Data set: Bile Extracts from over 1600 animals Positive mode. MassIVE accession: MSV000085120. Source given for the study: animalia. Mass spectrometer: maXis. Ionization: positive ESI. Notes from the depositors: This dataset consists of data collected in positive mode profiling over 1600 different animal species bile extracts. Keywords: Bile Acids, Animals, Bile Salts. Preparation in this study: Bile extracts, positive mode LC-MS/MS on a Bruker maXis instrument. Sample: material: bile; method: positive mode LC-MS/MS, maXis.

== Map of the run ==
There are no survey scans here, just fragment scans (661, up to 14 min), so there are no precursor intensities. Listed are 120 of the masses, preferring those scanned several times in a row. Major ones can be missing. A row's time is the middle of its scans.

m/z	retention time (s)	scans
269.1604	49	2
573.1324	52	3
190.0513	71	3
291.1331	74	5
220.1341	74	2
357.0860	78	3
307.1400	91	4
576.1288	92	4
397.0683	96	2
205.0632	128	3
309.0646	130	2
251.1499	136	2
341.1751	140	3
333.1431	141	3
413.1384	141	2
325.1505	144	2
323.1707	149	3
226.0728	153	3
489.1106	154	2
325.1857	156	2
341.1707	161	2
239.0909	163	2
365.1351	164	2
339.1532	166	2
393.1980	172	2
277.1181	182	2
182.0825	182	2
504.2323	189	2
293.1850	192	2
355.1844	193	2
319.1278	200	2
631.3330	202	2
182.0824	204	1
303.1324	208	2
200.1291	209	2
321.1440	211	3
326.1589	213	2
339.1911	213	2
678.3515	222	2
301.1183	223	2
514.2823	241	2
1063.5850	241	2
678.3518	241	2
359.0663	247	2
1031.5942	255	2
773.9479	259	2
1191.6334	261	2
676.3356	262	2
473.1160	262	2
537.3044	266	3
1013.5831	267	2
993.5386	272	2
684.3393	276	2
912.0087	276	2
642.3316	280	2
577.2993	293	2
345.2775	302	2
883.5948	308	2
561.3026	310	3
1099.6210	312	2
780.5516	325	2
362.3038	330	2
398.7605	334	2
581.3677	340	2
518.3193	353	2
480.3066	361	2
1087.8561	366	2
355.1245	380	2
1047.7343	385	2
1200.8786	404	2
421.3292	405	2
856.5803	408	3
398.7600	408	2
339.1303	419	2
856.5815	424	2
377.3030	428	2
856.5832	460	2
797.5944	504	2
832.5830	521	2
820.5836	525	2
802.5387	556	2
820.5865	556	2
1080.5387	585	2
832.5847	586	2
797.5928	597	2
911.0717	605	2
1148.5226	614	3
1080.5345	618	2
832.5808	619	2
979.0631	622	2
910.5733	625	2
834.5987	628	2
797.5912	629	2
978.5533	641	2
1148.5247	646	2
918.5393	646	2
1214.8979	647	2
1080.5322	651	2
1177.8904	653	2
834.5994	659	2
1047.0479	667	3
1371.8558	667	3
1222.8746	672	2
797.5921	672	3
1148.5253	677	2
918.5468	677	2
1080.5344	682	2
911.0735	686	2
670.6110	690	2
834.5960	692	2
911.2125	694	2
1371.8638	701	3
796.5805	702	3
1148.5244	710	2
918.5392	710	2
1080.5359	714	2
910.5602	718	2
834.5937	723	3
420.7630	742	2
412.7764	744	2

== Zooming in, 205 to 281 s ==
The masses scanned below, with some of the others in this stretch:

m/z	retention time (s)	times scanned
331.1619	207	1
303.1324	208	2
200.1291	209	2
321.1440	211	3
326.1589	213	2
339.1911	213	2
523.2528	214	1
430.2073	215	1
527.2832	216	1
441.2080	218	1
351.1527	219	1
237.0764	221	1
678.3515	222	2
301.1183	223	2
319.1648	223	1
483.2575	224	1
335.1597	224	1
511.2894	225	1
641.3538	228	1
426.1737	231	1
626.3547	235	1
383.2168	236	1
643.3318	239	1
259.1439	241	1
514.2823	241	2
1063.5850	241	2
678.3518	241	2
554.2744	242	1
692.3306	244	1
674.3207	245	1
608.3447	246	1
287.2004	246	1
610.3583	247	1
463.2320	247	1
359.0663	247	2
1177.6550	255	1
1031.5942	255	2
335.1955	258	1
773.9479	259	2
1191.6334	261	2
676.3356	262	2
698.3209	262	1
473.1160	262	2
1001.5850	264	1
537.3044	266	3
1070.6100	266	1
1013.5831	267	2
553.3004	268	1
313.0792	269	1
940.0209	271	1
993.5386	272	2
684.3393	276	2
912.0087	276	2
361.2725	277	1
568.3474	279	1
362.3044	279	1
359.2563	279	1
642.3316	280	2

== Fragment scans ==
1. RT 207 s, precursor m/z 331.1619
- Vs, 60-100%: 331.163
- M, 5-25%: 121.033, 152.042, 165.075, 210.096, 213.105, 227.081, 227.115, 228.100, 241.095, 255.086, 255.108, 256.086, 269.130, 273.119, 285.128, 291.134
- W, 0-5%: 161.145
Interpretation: Best ion formula, uncertain: C16H24N2NaO4+. Another ion of the same compound would help confirm this.

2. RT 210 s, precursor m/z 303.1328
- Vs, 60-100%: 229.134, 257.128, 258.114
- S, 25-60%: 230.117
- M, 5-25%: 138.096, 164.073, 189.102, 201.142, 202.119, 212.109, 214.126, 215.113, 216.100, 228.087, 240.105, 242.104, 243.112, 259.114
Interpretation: Likely formula C16H18N2O4 ([M+H]+, ion C16H19N2O4+). This scan alone may not settle the call.
Fragment ions: 258.114 = C15H16NO3+ (CH3NO lost); 257.128 = C15H17N2O2+ (CH2O2 lost); 230.117 = C14H16NO2+ (C2H3NO2 lost); 229.134 = C14H17N2O+ (C2H2O3 lost); 189.102 = C11H13N2O+

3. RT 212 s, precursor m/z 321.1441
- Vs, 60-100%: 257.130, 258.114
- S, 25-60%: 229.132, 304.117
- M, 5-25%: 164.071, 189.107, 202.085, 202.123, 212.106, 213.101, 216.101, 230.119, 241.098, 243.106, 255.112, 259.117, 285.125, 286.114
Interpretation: Likely formula C16H20N2O5 ([M+H]+, ion C16H21N2O5+).
Fragment ions: 285.125 = C16H17N2O3+ (2 H2O lost); 258.114 = C15H16NO3+ (CH5NO2 lost); 257.130 = C15H17N2O2+ (CH2O2 + H2O lost); 255.112 = C15H15N2O2+; 241.098 = C14H13N2O2+; 230.119 = C14H16NO2+ (C2H5NO3 lost); 216.101 = C13H14NO2+; 202.123 = C13H16NO+; 164.071 = C9H10NO2+

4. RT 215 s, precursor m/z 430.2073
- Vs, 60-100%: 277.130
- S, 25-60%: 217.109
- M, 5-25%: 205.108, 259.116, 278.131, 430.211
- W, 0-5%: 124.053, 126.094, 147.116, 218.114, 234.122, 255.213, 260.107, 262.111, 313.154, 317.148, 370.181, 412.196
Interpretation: Unassigned.

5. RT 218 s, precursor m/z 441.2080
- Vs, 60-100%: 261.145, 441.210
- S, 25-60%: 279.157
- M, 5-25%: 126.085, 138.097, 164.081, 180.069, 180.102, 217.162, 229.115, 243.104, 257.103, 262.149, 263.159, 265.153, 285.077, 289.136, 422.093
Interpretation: Neutral losses: C6H10O5 to 279.157, C6H12O6 to 261.145.

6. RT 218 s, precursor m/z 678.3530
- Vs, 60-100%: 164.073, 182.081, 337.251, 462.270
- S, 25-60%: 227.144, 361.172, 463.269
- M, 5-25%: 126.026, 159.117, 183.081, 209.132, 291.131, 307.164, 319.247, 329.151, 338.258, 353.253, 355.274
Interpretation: By mass alone: 159.117 C12H15+.

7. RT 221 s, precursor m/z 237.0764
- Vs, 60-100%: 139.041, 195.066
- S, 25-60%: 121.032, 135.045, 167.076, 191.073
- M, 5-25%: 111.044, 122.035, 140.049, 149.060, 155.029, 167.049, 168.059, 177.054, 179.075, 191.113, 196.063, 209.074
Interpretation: Best ion formula, uncertain: C12H13O5+. This scan alone may not settle the call.

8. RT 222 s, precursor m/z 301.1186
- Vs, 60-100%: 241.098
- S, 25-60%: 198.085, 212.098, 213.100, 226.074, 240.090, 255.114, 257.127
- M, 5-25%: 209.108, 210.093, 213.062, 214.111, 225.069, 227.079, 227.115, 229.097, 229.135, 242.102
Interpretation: Likely formula C16H16N2O4 ([M+H]+, ion C16H17N2O4+).
Fragment ions: 255.114 = C15H15N2O2+ (CH2O2 lost); 241.098 = C14H13N2O2+ (C2H4O2 lost); 240.090 = C14H12N2O2+•; 229.135 = C14H17N2O+ (C2O3 lost); 229.097 = C13H13N2O2+ (C3H4O2 lost); 226.074 = C13H10N2O2+•; 214.111 = C13H14N2O+•; 210.093 = C14H12NO+ (C2H5NO3 lost); 209.108 = C14H13N2+ (C2H4O4 lost)

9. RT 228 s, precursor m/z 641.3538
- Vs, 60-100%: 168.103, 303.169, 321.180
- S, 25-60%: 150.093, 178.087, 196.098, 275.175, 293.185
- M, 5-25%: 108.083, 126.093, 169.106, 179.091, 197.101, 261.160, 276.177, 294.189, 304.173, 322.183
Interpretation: Best ion formula, uncertain: C34H49N4O8+. Another ion of the same compound would help confirm this.
Fragment ions: 293.185 = C16H25N2O3+; 275.175 = C16H23N2O2+; 261.160 = C15H21N2O2+; 196.098 = C10H14NO3+; 178.087 = C10H12NO2+

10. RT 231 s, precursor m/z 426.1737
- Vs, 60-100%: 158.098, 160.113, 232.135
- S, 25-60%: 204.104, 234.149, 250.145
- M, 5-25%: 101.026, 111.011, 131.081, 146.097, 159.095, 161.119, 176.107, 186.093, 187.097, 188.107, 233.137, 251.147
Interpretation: Best ion formula, uncertain: C20H28NO9+.
Fragment ions: 250.145 = C14H20NO3+; 234.149 = C14H20NO2+; 232.135 = C14H18NO2+; 188.107 = C12H14NO+; 176.107 = C11H14NO+; 160.113 = C11H14N+; 146.097 = C10H12N+

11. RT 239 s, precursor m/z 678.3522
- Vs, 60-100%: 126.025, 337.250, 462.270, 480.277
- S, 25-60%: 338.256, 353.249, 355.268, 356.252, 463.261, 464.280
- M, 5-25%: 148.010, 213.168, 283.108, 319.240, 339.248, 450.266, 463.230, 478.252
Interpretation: Best ion formula, uncertain: C32H56NO12S+.
Fragment ions: 464.280 = C29H38NO4+; 462.270 = C22H40NO9+; 450.266 = C25H40NO4S+; 356.252 = C27H32+•; 355.268 = C21H39O2S+; 353.249 = C24H33O2+; 213.168 = C13H25S+

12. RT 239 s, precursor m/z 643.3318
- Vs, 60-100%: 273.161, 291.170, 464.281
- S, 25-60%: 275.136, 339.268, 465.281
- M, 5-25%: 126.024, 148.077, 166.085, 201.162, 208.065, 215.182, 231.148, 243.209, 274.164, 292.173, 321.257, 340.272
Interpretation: Not annotated.

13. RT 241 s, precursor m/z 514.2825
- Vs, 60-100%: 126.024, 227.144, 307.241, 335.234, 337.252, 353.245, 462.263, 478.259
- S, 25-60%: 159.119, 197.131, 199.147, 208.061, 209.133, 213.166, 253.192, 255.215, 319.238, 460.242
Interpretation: Ion formula C26H44NO7S+; adduct and structure open. This scan alone may not settle the call.

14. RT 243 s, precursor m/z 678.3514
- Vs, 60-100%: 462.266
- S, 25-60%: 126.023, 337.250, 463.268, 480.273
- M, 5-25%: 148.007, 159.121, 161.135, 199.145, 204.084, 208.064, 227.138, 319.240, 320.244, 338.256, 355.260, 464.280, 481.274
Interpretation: Tentatively CC(CCC(=O)NCCS(=O)(=O)O)C1CCC2C3C(O)CC4CC(OC5OC(CO)C(O)C(O)C5O)CCC4(C)C3CC(O)C12C or a related isomer (C32H55NO12S, [M+H]+). Likely class: Steroids and steroid derivatives.
Chance of each structure for C32H55NO12S [M+H]+: 0.43 CC(CCC(=O)NCCS(=O)(=O)O)C1CCC2C3C(O)CC4CC(OC5OC(CO)C(O)C(O)C5O)CCC4(C)C3CC(O)C12C; 0.57 not listed
Fragment ions: 464.280 = C29H38NO4+; 338.256 = C16H36NO6+; 208.064 = C7H14NO4S+; 204.084 = C12H14NS+; 159.121 = C9H19S+; 148.007 = C4H6NO3S+

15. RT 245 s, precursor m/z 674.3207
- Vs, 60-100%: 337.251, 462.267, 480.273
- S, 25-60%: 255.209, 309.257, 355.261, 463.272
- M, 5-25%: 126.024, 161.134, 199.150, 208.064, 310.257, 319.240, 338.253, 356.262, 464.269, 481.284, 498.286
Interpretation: Best ion formula, uncertain: C32H52NO12S+. This scan alone may not settle the call.
Fragment ions: 498.286 = C29H40NO6+; 481.284 = C23H45O8S+; 310.257 = C19H36NS+; 309.257 = C23H33+; 208.064 = C7H14NO4S+

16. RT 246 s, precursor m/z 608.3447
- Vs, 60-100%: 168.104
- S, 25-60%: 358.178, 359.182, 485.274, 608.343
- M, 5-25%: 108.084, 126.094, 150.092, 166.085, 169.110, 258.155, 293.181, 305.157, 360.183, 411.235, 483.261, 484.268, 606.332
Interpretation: Best ion formula, uncertain: C32H50NO10+. This scan alone may not settle the call.

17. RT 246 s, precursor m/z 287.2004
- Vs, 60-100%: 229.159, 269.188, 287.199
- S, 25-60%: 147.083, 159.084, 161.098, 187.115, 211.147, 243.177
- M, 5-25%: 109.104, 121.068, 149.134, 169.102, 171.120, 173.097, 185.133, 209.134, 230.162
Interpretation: By mass alone: 169.102 C13H13+.

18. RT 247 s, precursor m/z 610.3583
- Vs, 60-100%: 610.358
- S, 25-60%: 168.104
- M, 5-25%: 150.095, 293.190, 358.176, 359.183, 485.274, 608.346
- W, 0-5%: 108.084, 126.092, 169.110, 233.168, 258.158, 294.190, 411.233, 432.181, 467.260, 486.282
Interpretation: Likely formula C33H47N5O6 ([M+H]+, ion C33H48N5O6+).

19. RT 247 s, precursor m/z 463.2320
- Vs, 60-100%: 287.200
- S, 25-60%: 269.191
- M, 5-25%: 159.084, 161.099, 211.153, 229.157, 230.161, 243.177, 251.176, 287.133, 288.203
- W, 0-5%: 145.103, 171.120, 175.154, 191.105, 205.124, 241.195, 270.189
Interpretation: Likely formula C25H34O8 ([M+H]+, ion C25H35O8+). Likely class: Steroids and steroid derivatives. This scan alone may not settle the call.
Chance of each structure for C25H34O8 [M+H]+: 0.13 CC12C=CC(=O)C=C1CCC1C2C(O)CC2(C)C1CCC2(O)C(O)COC(=O)CCC(=O)O (in silico); 0.87 not listed
Fragment ions: 287.200 = C19H27O2+; 269.191 = C19H25O+; 241.195 = C18H25+

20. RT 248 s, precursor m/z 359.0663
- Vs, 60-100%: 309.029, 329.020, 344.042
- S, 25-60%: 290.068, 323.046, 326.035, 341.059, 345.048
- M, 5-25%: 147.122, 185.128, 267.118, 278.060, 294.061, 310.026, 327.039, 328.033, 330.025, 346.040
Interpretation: Neutral losses: H2O to 341.059, 2 H2O to 323.046. Tentative formulas, best first: C20H11N2O5+, score 0.11.

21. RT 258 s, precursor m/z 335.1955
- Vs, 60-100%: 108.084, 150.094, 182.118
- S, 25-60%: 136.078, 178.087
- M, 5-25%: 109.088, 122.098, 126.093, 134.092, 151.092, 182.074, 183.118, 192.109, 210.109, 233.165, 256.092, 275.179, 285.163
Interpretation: Ion formula C18H27N2O4+; adduct and structure open. Much of the strong signal is not assigned to this ion.

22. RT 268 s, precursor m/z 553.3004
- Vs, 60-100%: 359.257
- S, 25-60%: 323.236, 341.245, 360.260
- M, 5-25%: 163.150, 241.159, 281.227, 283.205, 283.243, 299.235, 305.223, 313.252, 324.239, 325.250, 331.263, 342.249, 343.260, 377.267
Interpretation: Ion formula C29H45O10+; adduct and structure open.

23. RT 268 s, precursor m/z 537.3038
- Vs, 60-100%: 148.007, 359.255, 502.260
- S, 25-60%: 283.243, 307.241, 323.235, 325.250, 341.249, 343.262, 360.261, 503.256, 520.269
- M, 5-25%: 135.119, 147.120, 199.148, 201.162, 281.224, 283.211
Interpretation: Ion formula C29H45O9+; adduct and structure open. This scan alone may not settle the call.

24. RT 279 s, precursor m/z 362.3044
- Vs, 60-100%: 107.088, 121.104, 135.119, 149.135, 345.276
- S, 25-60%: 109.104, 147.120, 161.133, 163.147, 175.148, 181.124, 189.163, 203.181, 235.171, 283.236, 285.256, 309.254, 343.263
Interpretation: Ion formula C23H40NO2+; adduct and structure open. Much of the strong signal is not assigned to this ion.

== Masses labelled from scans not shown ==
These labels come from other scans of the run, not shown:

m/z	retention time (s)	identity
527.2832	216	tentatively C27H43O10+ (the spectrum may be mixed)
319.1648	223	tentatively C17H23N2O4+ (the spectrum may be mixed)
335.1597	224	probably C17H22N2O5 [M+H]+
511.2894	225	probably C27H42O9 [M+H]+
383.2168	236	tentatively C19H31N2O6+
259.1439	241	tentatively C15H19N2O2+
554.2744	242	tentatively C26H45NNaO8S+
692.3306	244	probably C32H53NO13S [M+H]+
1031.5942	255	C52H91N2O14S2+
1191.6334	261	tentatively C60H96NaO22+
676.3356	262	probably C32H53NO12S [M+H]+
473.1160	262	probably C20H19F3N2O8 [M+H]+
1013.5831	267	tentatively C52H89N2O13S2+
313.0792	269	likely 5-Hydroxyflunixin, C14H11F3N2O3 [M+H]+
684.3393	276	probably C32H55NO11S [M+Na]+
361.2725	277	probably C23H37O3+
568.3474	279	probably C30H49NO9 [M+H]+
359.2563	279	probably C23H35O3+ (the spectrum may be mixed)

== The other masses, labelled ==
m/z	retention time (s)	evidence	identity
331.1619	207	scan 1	tentatively C16H24N2NaO4+
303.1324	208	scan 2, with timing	probably [M+H-H2O]+ of the molecule that gives 321.1440 (C16H20N2O5)
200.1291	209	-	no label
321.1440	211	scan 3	probably C16H20N2O5 [M+H]+
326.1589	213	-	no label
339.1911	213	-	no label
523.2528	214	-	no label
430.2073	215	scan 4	no label
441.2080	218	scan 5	no label
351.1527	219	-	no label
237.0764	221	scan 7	tentatively C12H13O5+
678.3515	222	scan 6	no label
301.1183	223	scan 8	probably C16H16N2O4 [M+H]+
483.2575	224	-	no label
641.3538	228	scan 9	tentatively C34H49N4O8+
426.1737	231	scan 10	tentatively C20H28NO9+
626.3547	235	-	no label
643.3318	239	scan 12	no label
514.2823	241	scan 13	probably C26H44NO7S+
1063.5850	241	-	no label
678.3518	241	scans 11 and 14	tentatively CC(CCC(=O)NCCS(=O)(=O)O)C1CCC2C3C(O)CC4CC(OC5OC(CO)C(O)C(O)C5O)CCC4(C)C3CC(O)C12C or an isomer, C32H55NO12S [M+H]+
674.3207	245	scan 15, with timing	probably [M+H-H2O]+ of the molecule that gives 692.3306 (C32H53NO13S)
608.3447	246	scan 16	tentatively C32H50NO10+
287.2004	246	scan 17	no label
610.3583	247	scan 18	probably C33H47N5O6 [M+H]+
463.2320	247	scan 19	probably C25H34O8 [M+H]+
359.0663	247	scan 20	no label
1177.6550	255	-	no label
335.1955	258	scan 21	probably C18H27N2O4+ (the spectrum may be mixed)
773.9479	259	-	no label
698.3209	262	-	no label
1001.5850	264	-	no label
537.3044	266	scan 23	probably C29H45O9+
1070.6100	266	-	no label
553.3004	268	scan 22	probably C29H45O10+
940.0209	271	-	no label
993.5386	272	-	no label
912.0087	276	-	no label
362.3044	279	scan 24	probably C23H40NO2+ (the spectrum may be mixed)
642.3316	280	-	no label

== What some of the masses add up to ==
- At 211 s, 2 masses probably come from one molecule, C16H20N2O5: 321.1440 [M+H]+ and 303.1324 [M+H-H2O]+.
- At 244 s, 2 masses probably come from one molecule, C32H53NO13S: 692.3306 [M+H]+ and 674.3207 [M+H-H2O]+.